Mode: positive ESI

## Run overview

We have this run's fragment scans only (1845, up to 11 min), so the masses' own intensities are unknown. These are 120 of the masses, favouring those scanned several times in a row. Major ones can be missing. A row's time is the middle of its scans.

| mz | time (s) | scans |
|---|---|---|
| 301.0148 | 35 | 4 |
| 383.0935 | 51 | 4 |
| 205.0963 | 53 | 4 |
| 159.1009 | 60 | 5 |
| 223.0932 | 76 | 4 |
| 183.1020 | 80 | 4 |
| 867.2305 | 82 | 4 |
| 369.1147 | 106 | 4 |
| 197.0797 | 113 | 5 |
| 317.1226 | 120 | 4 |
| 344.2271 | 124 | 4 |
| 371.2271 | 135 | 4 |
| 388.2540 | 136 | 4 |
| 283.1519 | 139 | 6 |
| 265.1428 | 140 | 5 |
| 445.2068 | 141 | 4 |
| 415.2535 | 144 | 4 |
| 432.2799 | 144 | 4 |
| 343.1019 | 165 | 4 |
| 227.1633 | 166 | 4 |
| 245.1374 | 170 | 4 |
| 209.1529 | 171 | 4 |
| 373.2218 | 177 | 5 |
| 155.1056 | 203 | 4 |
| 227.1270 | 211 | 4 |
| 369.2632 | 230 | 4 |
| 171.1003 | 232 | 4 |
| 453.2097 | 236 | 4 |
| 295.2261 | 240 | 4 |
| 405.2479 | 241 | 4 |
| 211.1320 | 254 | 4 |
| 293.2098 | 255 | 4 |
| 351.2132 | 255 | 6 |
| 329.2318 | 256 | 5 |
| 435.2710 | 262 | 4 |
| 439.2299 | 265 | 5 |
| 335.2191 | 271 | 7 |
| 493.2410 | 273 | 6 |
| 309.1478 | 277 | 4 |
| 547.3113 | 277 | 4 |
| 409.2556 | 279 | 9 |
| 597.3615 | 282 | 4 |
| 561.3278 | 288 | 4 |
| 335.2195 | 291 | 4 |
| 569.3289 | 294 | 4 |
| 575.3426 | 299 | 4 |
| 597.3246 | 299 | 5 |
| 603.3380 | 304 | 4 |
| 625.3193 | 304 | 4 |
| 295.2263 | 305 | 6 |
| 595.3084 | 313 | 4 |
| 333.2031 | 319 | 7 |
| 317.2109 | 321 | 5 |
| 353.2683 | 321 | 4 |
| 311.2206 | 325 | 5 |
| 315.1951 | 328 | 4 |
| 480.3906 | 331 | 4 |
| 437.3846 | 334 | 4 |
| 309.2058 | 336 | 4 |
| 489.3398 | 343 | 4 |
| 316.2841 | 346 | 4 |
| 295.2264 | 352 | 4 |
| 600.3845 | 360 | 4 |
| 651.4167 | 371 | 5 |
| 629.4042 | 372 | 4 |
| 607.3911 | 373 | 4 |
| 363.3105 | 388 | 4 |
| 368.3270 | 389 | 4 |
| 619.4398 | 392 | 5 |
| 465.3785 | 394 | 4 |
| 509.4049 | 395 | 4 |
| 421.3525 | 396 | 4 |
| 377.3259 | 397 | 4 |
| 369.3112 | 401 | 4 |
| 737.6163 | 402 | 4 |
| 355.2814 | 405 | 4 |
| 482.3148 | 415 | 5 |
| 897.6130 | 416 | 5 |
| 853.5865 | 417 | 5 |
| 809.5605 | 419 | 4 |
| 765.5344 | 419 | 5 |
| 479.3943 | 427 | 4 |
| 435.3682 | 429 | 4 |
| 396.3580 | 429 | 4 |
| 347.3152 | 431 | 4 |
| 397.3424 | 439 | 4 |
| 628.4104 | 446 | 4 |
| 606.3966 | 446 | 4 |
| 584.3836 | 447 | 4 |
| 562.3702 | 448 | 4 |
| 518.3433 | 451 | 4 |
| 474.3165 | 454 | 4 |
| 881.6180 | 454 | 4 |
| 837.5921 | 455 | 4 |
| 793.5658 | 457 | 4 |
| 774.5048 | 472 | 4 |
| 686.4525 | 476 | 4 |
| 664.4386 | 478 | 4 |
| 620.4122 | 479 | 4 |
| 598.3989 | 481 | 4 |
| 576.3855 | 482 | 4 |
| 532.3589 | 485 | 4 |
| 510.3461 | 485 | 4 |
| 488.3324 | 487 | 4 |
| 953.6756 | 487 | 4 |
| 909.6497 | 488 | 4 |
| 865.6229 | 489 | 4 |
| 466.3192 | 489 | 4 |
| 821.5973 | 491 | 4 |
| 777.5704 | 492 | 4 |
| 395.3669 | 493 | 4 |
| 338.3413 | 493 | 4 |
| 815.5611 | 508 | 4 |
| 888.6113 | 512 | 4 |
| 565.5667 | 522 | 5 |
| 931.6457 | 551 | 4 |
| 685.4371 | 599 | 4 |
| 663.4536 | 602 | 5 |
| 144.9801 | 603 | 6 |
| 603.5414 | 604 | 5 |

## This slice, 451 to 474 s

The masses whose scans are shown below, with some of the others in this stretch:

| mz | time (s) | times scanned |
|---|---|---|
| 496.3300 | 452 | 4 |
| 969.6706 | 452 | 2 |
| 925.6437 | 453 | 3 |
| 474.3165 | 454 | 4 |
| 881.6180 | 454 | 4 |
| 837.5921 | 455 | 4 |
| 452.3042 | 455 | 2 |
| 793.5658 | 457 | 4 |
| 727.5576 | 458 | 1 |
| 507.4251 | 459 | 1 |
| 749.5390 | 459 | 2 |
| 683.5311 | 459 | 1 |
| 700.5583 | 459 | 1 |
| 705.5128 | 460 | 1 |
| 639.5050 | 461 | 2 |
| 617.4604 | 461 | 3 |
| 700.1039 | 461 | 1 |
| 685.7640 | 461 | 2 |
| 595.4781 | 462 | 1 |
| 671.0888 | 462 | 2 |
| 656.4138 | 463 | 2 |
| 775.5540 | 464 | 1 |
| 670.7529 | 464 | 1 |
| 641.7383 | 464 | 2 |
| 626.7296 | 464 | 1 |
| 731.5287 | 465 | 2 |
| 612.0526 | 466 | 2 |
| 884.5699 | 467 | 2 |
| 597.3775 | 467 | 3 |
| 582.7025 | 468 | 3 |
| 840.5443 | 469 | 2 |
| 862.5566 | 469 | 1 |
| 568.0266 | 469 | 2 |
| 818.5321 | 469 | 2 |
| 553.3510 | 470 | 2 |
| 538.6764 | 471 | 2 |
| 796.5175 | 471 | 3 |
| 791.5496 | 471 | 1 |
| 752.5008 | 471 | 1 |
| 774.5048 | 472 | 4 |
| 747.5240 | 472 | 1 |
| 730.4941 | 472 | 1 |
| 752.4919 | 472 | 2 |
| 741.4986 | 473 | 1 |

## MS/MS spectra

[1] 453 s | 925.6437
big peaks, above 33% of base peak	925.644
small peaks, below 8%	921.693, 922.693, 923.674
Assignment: Ion formula probably C46H94NaO16+. This ion alone may not settle the call.

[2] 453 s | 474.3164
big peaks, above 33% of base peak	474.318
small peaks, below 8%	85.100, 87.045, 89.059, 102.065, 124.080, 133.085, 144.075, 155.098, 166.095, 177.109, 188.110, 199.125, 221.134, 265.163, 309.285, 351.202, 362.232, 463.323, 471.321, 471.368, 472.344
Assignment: By mass alone: 89.059 C4H9O2+, 85.100 C6H13+. Possible markers: 89.059 (polyethylene glycol unit). No confident formula. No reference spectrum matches.

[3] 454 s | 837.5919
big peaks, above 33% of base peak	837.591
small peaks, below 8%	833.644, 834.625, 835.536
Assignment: Ion formula probably C42H86NaO14+. This ion alone may not settle the call.

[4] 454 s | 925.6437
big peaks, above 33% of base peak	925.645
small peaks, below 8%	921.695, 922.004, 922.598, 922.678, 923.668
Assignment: Ion formula probably C46H94NaO16+. This ion alone may not settle the call.

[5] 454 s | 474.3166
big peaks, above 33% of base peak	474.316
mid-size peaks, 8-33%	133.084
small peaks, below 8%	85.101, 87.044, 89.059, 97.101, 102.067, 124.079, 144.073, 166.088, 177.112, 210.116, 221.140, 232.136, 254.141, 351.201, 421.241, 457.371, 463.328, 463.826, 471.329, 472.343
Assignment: By mass alone: 97.101 C7H13+, 89.059 C4H9O2+, 87.044 C4H7O2+, 85.101 C6H13+. Possible markers: 89.059 (polyethylene glycol unit). No confident formula. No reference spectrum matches.

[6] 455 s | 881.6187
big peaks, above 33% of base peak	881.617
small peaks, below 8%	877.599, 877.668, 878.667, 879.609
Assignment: Ion formula probably C44H90NaO15+. This ion alone may not settle the call.

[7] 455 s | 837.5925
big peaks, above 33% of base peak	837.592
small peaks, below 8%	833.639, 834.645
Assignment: Ion formula probably C42H86NaO14+. This ion alone may not settle the call.

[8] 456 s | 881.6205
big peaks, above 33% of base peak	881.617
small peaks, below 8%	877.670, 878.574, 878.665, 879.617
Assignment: Ion formula probably C44H90NaO15+. This ion alone may not settle the call.

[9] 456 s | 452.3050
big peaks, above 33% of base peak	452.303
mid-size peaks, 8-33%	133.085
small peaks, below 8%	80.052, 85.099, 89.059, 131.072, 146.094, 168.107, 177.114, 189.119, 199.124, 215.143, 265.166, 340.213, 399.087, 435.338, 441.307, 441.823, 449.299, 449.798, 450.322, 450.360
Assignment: By mass alone: 89.059 C4H9O2+. Possible markers: 89.059 (polyethylene glycol unit). No confident formula. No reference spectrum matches.

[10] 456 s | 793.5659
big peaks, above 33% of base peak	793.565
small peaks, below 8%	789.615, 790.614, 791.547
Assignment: Ion formula probably C40H82NaO13+. This ion alone may not settle the call.

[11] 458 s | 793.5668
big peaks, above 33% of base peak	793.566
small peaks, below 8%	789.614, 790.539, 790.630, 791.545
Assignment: Ion formula probably C40H82NaO13+. This ion alone may not settle the call.

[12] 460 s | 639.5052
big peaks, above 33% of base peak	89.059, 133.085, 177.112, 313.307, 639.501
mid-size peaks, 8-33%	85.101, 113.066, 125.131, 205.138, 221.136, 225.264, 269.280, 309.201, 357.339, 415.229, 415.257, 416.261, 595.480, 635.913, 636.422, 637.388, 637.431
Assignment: Ion formula probably C34H71O10+. Estimated probability 0.58.
Assigned peaks: m/z 85.101 C6H13+ | m/z 125.131 C9H17+ | m/z 313.307 C20H41O2+ | m/z 639.501 C34H71O10+ precursor
Candidates for C34H70O10 [M+H]+, with the chance of each: CCCCCCCCCCCCCCCCOCCOCCOCCOCCOCCOCCOCCOCCOCCO: 0.21 | CC(C)(C)OCCCCCCCCCCCCCCOCCOCCOCCOCCOCCOCCOCCOCCO: 0.04 | not listed: 0.75

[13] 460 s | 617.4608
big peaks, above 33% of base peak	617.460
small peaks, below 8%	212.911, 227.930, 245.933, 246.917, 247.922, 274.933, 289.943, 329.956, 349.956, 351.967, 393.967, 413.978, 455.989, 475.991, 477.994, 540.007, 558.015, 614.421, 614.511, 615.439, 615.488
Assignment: The ion is C32H66NaO9+. This ion alone may not settle the call.

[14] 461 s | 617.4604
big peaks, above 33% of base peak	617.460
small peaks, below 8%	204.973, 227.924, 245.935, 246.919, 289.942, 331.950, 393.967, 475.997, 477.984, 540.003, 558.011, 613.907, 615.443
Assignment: The ion is C32H66NaO9+. This ion alone may not settle the call.

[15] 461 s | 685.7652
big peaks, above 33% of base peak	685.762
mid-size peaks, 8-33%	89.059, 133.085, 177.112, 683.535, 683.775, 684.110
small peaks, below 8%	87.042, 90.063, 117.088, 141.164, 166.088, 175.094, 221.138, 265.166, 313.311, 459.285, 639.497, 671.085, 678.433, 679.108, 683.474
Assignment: By mass alone: 141.164 C10H21+, 89.059 C4H9O2+. Possible markers: 89.059 (polyethylene glycol unit). No confident formula. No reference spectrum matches.

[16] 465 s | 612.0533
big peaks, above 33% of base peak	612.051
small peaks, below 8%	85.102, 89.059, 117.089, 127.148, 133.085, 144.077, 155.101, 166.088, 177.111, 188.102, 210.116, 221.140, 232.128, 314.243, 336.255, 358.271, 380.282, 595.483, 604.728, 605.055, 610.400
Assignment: By mass alone: 133.085 C6H13O3+, 127.148 C9H19+, 89.059 C4H9O2+. Possible markers: 133.085 (polyethylene glycol unit), 89.059 (polyethylene glycol unit). No confident formula. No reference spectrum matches.

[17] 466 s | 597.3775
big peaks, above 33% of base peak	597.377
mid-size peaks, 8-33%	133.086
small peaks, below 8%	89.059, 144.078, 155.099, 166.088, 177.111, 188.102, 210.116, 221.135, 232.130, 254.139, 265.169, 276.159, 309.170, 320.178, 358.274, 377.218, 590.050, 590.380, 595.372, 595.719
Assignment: By mass alone: 133.086 C6H13O3+, 89.059 C4H9O2+. Possible markers: 133.086 (polyethylene glycol unit), 89.059 (polyethylene glycol unit). No confident formula. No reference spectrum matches.

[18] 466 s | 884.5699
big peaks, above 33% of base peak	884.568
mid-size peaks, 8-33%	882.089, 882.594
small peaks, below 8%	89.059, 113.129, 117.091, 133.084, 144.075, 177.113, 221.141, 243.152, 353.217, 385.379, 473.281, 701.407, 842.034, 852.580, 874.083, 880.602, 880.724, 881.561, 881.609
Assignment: By mass alone: 144.075 C5H10N3O2+, 117.091 C6H13O2+, 89.059 C4H9O2+. Possible markers: 89.059 (polyethylene glycol unit). No confident formula. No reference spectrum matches.

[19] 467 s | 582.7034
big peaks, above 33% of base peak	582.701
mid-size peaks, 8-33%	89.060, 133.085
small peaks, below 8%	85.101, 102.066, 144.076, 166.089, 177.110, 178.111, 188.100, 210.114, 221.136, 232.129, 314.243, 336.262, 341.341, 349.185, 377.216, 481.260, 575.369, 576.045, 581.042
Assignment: By mass alone: 144.076 C5H10N3O2+, 133.085 C6H13O3+, 89.060 C4H9O2+, 85.101 C6H13+. Possible markers: 133.085 (polyethylene glycol unit), 89.060 (polyethylene glycol unit). No confident formula. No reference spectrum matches.

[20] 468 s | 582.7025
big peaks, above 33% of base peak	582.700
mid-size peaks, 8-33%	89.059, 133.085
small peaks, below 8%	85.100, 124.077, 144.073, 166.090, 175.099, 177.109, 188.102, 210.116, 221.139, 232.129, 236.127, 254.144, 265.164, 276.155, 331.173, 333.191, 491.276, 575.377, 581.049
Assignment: By mass alone: 89.059 C4H9O2+, 85.100 C6H13+. Possible markers: 89.059 (polyethylene glycol unit). No confident formula. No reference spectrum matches.

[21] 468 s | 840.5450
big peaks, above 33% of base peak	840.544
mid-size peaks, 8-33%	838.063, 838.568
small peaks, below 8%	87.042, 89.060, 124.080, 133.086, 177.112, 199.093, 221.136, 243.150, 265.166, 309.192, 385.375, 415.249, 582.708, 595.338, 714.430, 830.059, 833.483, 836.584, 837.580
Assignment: By mass alone: 133.086 C6H13O3+, 89.060 C4H9O2+. Possible markers: 133.086 (polyethylene glycol unit). No confident formula. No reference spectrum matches.

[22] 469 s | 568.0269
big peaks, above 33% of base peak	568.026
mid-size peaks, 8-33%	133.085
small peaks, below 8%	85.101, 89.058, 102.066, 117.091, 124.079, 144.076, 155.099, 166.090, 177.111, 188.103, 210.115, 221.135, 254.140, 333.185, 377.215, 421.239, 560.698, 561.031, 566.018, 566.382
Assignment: By mass alone: 144.076 C5H10N3O2+, 133.085 C6H13O3+, 117.091 C6H13O2+, 102.066 C3H8N3O+, 85.101 C6H13+. Possible markers: 133.085 (polyethylene glycol unit). No confident formula. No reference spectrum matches.

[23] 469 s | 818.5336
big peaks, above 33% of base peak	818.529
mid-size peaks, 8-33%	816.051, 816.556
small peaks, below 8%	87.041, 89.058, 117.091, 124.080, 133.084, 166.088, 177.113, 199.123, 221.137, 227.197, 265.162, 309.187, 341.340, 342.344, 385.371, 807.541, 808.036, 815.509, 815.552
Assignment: Ion formula probably C46H77NO9P+. This scan alone may not settle the call.

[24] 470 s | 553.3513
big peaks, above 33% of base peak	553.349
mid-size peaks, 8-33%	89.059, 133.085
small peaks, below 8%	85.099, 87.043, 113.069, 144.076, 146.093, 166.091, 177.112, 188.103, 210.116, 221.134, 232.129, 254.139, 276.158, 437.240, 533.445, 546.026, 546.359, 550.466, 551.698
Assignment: Ion formula probably C32H50NaO6+. This scan alone may not settle the call.

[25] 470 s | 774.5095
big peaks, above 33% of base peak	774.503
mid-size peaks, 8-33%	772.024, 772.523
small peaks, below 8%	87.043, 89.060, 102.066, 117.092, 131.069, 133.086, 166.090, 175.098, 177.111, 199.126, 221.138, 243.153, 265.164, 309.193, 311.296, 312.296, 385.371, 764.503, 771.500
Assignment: By mass alone: 133.086 C6H13O3+, 89.060 C4H9O2+. Possible markers: 133.086 (polyethylene glycol unit), 89.060 (polyethylene glycol unit). No confident formula. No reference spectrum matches.

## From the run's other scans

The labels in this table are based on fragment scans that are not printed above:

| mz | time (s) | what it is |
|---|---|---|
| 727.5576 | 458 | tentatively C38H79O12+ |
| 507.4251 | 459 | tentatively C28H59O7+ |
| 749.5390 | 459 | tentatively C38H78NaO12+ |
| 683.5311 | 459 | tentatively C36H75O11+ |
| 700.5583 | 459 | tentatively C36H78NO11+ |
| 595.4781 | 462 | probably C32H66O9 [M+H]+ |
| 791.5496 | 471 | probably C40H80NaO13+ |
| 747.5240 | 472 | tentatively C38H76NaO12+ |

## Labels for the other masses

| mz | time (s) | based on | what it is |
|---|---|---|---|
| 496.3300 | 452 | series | likely an ethoxylated polymer, in a series 44.026 Da apart in neutral mass |
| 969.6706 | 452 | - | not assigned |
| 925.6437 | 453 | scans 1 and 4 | tentatively C46H94NaO16+ |
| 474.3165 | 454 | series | likely an ethoxylated polymer, in a series 44.026 Da apart in neutral mass |
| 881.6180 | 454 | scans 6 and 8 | tentatively C44H90NaO15+ |
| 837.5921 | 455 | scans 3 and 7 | tentatively C42H86NaO14+ |
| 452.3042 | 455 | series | likely an ethoxylated polymer, in a series 44.026 Da apart in neutral mass |
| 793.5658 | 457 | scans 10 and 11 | tentatively C40H82NaO13+ |
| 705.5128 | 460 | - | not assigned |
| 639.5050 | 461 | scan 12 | tentatively C34H71O10+ |
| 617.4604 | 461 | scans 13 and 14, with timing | probably [M+Na]+ of the molecule that gives 595.4781 (C32H66O9) |
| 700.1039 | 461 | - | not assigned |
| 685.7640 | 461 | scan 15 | not assigned |
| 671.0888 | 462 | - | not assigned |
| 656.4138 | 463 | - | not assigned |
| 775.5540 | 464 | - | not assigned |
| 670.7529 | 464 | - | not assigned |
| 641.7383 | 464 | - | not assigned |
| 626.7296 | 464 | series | likely an ethoxylated polymer, in a series 44.026 Da apart in neutral mass |
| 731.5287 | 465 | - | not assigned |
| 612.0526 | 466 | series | likely an ethoxylated polymer, in a series 44.026 Da apart in neutral mass |
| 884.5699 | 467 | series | likely an ethoxylated polymer, in a series 44.026 Da apart in neutral mass |
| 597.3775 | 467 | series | likely an ethoxylated polymer, in a series 44.026 Da apart in neutral mass |
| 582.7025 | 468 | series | likely an ethoxylated polymer, in a series 44.026 Da apart in neutral mass |
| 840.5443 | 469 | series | likely an ethoxylated polymer, in a series 44.026 Da apart in neutral mass |
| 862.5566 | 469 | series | likely an ethoxylated polymer, in a series 44.026 Da apart in neutral mass |
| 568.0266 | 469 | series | likely an ethoxylated polymer, in a series 44.026 Da apart in neutral mass |
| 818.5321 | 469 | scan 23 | tentatively C46H77NO9P+, in a PEG-type series, so probably a contaminant |
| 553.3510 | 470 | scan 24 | tentatively C32H50NaO6+, in a PEG-type series, so probably a contaminant |
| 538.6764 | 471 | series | likely an ethoxylated polymer, in a series 44.026 Da apart in neutral mass |
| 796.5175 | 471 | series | likely an ethoxylated polymer, in a series 44.026 Da apart in neutral mass |
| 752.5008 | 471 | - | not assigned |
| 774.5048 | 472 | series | likely an ethoxylated polymer, in a series 44.026 Da apart in neutral mass |
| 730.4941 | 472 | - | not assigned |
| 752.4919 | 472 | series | likely an ethoxylated polymer, in a series 44.026 Da apart in neutral mass |
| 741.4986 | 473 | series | likely an ethoxylated polymer, in a series 44.026 Da apart in neutral mass |

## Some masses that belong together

- At 462 s, 2 masses probably come from one molecule, C32H66O9: 595.4781 [M+H]+ and 617.4604 [M+Na]+.